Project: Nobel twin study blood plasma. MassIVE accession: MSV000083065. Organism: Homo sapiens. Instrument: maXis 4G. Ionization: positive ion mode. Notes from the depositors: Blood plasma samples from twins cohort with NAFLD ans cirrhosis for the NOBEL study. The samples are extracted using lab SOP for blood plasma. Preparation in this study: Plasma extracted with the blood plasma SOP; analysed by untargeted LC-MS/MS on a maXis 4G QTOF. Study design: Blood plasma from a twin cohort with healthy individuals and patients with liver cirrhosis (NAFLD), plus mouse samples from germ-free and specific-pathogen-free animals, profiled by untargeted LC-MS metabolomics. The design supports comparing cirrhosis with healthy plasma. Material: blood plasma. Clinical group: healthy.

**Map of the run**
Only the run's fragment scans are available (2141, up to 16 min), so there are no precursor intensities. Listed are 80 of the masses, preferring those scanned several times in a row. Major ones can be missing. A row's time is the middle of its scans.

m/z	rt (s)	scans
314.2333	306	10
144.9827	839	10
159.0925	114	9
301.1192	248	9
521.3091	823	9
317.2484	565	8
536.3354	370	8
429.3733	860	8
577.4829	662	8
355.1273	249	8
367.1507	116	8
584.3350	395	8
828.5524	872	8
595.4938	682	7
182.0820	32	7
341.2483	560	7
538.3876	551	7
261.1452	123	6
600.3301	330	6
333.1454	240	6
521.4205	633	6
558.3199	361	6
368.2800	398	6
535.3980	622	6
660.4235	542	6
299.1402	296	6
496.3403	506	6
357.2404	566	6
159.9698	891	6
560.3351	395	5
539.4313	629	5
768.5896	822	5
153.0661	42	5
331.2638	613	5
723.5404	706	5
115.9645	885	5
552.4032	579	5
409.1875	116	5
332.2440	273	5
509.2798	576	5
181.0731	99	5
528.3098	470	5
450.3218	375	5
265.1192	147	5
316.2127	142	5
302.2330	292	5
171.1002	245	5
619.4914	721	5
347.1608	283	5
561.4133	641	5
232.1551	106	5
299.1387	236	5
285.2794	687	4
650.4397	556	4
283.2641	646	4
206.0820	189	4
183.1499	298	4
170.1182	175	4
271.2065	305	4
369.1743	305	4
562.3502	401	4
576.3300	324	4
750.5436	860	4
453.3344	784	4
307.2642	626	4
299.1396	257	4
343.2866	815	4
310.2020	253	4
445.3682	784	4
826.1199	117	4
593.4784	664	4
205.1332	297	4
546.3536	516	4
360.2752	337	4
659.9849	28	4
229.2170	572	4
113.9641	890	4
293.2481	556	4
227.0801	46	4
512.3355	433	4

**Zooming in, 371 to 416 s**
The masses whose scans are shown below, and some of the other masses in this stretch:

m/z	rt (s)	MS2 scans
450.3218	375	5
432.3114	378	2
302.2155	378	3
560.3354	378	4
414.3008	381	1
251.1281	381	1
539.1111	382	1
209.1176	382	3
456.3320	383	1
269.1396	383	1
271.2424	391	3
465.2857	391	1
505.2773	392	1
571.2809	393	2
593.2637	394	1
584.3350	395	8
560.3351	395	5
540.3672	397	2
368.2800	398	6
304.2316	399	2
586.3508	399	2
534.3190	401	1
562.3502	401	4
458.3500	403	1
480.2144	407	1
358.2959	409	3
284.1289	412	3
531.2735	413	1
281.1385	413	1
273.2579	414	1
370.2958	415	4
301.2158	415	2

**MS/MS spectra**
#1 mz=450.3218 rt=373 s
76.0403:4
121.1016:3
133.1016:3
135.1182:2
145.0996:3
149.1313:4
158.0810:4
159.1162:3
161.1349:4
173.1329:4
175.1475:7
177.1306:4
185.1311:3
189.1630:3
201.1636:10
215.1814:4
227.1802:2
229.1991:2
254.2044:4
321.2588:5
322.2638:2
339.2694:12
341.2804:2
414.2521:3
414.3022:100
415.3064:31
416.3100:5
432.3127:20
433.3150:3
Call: C26H43NO5, seen as [M+H]+. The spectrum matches Glycoursodeoxycholic acid, C12CCC3(C)C(C(C)CCC(=O)NCC(=O)O)CCC3C1C(O)CC1CC(O)CCC12C (MSI level 2). A positional isomer or stereoisomer could give the same spectrum. Class: Lipids and lipid-like molecules > Steroids and steroid derivatives.
Assigned peaks:
- 432.3127 = C26H42NO4+ (H2O lost)
- 414.3022 = C26H40NO3+ (2 H2O lost)
- 339.2694 = C24H35O+
- 321.2588 = C24H33+
- 215.1814 = C16H23+
- 173.1329 = C13H17+
- 158.0810 = C7H12NO3+
- 135.1182 = C10H15+
- 121.1016 = C9H13+

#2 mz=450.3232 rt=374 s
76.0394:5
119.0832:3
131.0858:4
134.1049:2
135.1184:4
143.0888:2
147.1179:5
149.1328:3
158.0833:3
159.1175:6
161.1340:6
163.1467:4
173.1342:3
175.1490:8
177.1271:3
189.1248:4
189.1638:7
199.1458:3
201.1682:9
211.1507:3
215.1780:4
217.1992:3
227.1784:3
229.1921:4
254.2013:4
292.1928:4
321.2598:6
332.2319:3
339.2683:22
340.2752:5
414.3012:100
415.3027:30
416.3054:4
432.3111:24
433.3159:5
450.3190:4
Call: [M+H]+ of C26H43NO5. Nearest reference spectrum Glycoursodeoxycholic acid, CC(CCC(=O)NCC(=O)O)C1CCC2C3C(O)CC4CC(O)CCC4(C)C3CCC12C; the fit is partial, so an isomer is as likely. Class: Lipids and lipid-like molecules > Steroids and steroid derivatives.
Assigned peaks:
- 450.3190 = C26H44NO5+ (precursor)
- 432.3111 = C26H42NO4+ (H2O lost)
- 414.3012 = C26H40NO3+ (2 H2O lost)
- 339.2683 = C24H35O+
- 321.2598 = C24H33+
- 189.1638 = C14H21+
- 175.1490 = C13H19+
- 173.1342 = C13H17+
- 161.1340 = C12H17+
- 147.1179 = C11H15+
- 135.1184 = C10H15+

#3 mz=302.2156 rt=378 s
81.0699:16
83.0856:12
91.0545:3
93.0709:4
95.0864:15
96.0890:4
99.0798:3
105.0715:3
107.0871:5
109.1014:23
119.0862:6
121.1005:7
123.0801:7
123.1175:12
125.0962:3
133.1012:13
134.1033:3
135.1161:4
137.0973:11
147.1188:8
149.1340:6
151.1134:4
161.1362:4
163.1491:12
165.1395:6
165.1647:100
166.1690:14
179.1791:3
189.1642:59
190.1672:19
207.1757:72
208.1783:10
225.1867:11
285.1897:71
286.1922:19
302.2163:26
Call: Ion formula C16H32NO2S+; adduct and structure open. Confidence 0.97. Class: Fatty Acyls.
Assigned peaks:
- 302.2163 = C16H32NO2S+ (precursor)
- 285.1897 = C16H29O2S+ (NH3 lost)
- 225.1867 = C14H25O2+ (C2H7NS lost)
- 207.1757 = C14H23O+
- 189.1642 = C14H21+
- 165.1647 = C12H21+ (C4H11NO2S lost)
- 163.1491 = C12H19+
- 149.1340 = C11H17+
- 137.0973 = C9H13O+
- 133.1012 = C10H13+
- 123.1175 = C9H15+ (C7H17NO2S lost)
- 123.0801 = C8H11O+
- 119.0862 = C9H11+
- 109.1014 = C8H13+ (C8H19NO2S lost)
- 95.0864 = C7H11+
- 93.0709 = C7H9+
- 83.0856 = C6H11+
- 81.0699 = C6H9+

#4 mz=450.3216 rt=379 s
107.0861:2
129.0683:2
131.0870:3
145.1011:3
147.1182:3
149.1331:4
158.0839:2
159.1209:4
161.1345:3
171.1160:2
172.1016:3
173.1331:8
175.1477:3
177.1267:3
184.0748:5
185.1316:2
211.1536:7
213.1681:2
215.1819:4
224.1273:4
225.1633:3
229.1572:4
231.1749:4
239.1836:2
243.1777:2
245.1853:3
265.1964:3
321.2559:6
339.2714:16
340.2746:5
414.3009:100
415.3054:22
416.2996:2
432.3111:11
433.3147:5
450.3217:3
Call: Tentatively glycodeoxycholic acid, CC(CCC(=O)NCC(=O)O)C1CCC2C3CCC4CC(O)CCC4(C)C3CC(O)C12C (C26H43NO5, [M+H]+). Confidence 0.52. Class: Steroids and steroid derivatives. A better scan would help confirm this.
Structure candidates for C26H43NO5 [M+H]+, most likely first:
- glycodeoxycholic acid, CC(CCC(=O)NCC(=O)O)C1CCC2C3CCC4CC(O)CCC4(C)C3CC(O)C12C, p=52%
- something else, p=48%
Assigned peaks:
- 450.3217 = C26H44NO5+ (precursor)
- 432.3111 = C26H42NO4+ (H2O lost)
- 414.3009 = C26H40NO3+ (2 H2O lost)
- 339.2714 = C24H35O+
- 173.1331 = C13H17+
- 149.1331 = C11H17+

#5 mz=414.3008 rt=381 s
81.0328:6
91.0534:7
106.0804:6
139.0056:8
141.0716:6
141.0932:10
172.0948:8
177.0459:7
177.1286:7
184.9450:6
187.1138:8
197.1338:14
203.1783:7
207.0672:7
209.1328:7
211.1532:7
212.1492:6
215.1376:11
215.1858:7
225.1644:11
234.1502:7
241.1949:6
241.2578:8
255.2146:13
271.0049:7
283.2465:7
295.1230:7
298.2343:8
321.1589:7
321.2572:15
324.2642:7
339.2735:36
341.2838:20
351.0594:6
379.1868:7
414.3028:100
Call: Best ion formula, uncertain: C26H40NO3+. Possibly formed in the source.

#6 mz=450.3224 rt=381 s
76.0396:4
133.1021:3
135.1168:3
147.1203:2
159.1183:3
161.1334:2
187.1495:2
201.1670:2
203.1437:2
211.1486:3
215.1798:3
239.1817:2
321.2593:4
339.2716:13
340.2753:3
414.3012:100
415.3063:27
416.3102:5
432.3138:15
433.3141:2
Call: Tentative: Glycoursodeoxycholic acid (C26H43NO5, [M+H]+), CC(CCC(=O)NCC(=O)O)C1CCC2C3C(O)CC4CC(O)CCC4(C)C3CCC12C, or a close isomer. Ambiguous: Glycohyodeoxycholic acid (CC(CCC(=O)NCC(=O)O)C1CCC2C3CC(O)C4CC(O)CCC4(C)C3CCC12C) fits too. Belongs to Steroids and steroid derivatives.
Assigned peaks:
- 432.3138 = C26H42NO4+ (H2O lost)
- 414.3012 = C26H40NO3+ (2 H2O lost)
- 321.2593 = C24H33+
- 215.1798 = C16H23+
- 76.0396 = C2H6NO2+

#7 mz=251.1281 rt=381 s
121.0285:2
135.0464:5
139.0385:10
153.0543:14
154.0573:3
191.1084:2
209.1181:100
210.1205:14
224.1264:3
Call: C14H19O4+; most likely C14H18O4 as [M+H]+. No structure assigned. A better scan would help confirm this. Confidence 0.90.
Assigned peaks:
- 209.1181 = C12H17O3+ (C2H2O lost)

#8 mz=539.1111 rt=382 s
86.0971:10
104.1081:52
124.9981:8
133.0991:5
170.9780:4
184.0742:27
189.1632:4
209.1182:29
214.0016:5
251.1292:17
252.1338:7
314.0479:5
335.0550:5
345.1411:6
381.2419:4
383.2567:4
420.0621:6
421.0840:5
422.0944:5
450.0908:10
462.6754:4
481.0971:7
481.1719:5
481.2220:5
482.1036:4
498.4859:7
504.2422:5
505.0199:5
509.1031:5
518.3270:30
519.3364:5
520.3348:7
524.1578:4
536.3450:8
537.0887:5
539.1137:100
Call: Precursor loses CH2O to 509.1031. By mass alone: 104.1081 C5H14NO+, 86.0971 C5H12N+. Commonly read as 104.1081 (choline), though other structures fit.

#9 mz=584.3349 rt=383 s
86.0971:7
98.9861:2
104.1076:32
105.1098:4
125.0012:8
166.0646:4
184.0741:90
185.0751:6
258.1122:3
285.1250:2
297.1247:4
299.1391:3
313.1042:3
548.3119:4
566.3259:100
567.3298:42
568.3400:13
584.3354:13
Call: C30H51NO8P+; most likely C30H50NO8P as [M+H]+. No structure assigned. Confidence 0.93. Class: Glycerophospholipids.
Assigned peaks:
- 584.3354 = C30H51NO8P+ (precursor)
- 566.3259 = C30H49NO7P+ (H2O lost)
- 184.0741 = C5H15NO4P+
- 125.0012 = C2H6O4P+
- 104.1076 = C5H14NO+
- 86.0971 = C5H12N+

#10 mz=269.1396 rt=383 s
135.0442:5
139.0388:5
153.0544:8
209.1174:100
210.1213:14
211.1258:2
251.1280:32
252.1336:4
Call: Tentatively CCCCCc1oc(CCC(=O)O)c(C(=O)O)c1C (C14H20O5, [M+H]+). Confidence 0.64.
Structure candidates for C14H20O5 [M+H]+, most likely first:
- CCCCCc1oc(CCC(=O)O)c(C(=O)O)c1C, p=64%
- something else, p=36%
Assigned peaks:
- 251.1280 = C14H19O4+ (H2O lost)
- 209.1174 = C12H17O3+ (C2H4O2 lost)
- 153.0544 = C8H9O3+ (C6H12O2 lost)
- 139.0388 = C7H7O3+ (C7H14O2 lost)
- 135.0442 = C8H7O2+ (C6H14O3 lost)

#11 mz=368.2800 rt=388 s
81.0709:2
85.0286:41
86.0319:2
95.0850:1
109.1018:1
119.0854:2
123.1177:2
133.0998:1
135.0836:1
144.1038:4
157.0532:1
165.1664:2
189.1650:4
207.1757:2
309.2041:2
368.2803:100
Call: Ion formula C21H38NO4+; adduct and structure open. Confidence 1.00. Class: Fatty Acyls.
Assigned peaks:
- 368.2803 = C21H38NO4+ (precursor)
- 207.1757 = C14H23O+ (C7H15NO3 lost)
- 189.1650 = C14H21+ (C7H17NO4 lost)
- 123.1177 = C9H15+
- 119.0854 = C9H11+
- 85.0286 = C4H5O2+
- 81.0709 = C6H9+

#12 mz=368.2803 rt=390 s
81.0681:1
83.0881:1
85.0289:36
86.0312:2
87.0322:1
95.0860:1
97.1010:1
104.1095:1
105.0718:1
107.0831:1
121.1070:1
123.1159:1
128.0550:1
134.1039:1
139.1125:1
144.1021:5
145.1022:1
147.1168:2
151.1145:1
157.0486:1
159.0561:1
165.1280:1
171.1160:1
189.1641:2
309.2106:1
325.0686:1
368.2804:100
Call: Ion formula C21H38NO4+; adduct and structure open. Confidence 1.00. Class: Fatty Acyls.
Assigned peaks:
- 368.2804 = C21H38NO4+ (precursor)
- 189.1641 = C14H21+ (C7H17NO4 lost)
- 147.1168 = C11H15+
- 144.1021 = C7H14NO2+
- 85.0289 = C4H5O2+

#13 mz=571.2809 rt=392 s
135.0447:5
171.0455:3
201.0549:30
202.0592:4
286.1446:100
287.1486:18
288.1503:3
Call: Ion formula C34H39N2O6+; adduct and structure open. Confidence 1.00. Class: Benzodioxoles.
Assigned peaks:
- 286.1446 = C17H20NO3+
- 201.0549 = C12H9O3+
- 135.0447 = C8H7O2+

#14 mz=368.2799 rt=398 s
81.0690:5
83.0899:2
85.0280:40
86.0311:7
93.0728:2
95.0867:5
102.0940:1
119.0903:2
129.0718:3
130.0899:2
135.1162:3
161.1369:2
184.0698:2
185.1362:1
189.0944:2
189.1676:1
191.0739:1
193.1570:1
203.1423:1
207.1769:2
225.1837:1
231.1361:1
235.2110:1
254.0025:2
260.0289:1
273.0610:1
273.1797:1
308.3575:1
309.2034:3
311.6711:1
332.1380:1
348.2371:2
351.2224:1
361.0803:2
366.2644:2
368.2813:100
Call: Ion formula C21H38NO4+; adduct and structure open. Confidence 0.96. Class: Fatty Acyls.
Assigned peaks:
- 368.2813 = C21H38NO4+ (precursor)
- 95.0867 = C7H11+
- 85.0280 = C4H5O2+

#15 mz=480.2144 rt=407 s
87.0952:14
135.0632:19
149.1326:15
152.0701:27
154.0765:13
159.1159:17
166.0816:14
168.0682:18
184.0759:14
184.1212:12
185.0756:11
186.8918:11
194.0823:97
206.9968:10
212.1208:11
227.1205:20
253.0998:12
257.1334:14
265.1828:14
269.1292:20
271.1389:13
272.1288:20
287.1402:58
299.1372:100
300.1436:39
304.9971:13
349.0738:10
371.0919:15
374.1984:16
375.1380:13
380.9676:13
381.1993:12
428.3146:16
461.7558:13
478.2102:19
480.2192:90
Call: By mass alone: 149.1326 C11H17+.

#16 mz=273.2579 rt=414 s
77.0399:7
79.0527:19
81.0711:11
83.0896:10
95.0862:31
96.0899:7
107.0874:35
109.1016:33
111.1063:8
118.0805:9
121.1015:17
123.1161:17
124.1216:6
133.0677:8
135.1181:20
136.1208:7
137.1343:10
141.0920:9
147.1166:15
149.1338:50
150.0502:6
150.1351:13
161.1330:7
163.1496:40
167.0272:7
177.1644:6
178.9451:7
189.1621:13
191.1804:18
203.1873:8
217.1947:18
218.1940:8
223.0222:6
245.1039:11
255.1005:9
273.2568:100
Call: Precursor loses C4H8 to 217.1947. By mass alone: 163.1496 C12H19+, 161.1330 C12H17+, 149.1338 C11H17+, 135.1181 C10H15+, 121.1015 C9H13+, 109.1016 C8H13+, 95.0862 C7H11+.

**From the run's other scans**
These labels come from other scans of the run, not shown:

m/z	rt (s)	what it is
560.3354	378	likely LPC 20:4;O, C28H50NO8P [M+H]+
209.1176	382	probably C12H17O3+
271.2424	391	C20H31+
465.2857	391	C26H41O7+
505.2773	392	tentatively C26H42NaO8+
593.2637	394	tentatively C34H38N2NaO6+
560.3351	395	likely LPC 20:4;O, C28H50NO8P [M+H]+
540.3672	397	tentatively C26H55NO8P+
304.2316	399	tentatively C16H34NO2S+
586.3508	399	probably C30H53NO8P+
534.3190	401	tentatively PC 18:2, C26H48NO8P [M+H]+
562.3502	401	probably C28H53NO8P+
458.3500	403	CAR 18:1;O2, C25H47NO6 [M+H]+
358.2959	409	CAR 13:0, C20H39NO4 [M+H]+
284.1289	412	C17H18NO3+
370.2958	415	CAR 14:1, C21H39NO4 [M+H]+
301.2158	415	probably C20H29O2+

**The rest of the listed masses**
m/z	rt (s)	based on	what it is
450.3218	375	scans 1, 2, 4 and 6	putatively Glycoursodeoxycholic acid, C26H43NO5 [M+H]+
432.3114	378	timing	probably [M+H-H2O]+ of the molecule that gives 450.3218 (putatively Glycoursodeoxycholic acid)
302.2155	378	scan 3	C16H32NO2S+
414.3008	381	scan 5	tentatively C26H40NO3+
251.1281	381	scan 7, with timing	probably [M+H-H2O]+ of the molecule that gives 269.1396 (tentatively CCCCCc1oc(CCC(=O)O)c(C(=O)O)c1C)
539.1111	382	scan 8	no label
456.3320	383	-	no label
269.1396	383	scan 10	tentatively CCCCCc1oc(CCC(=O)O)c(C(=O)O)c1C, C14H20O5 [M+H]+
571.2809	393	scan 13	C34H39N2O6+
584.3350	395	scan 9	probably C30H50NO8P [M+H]+
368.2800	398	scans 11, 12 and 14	C21H38NO4+
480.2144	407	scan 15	no label
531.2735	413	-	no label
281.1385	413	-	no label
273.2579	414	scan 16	no label

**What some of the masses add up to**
- At 375 s, 2 masses probably come from one molecule, putatively Glycoursodeoxycholic acid (C26H43NO5): 450.3218 [M+H]+ and 432.3114 [M+H-H2O]+.
- At 383 s, 2 masses probably come from one molecule, tentatively CCCCCc1oc(CCC(=O)O)c(C(=O)O)c1C (C14H20O5): 269.1396 [M+H]+ and 251.1281 [M+H-H2O]+.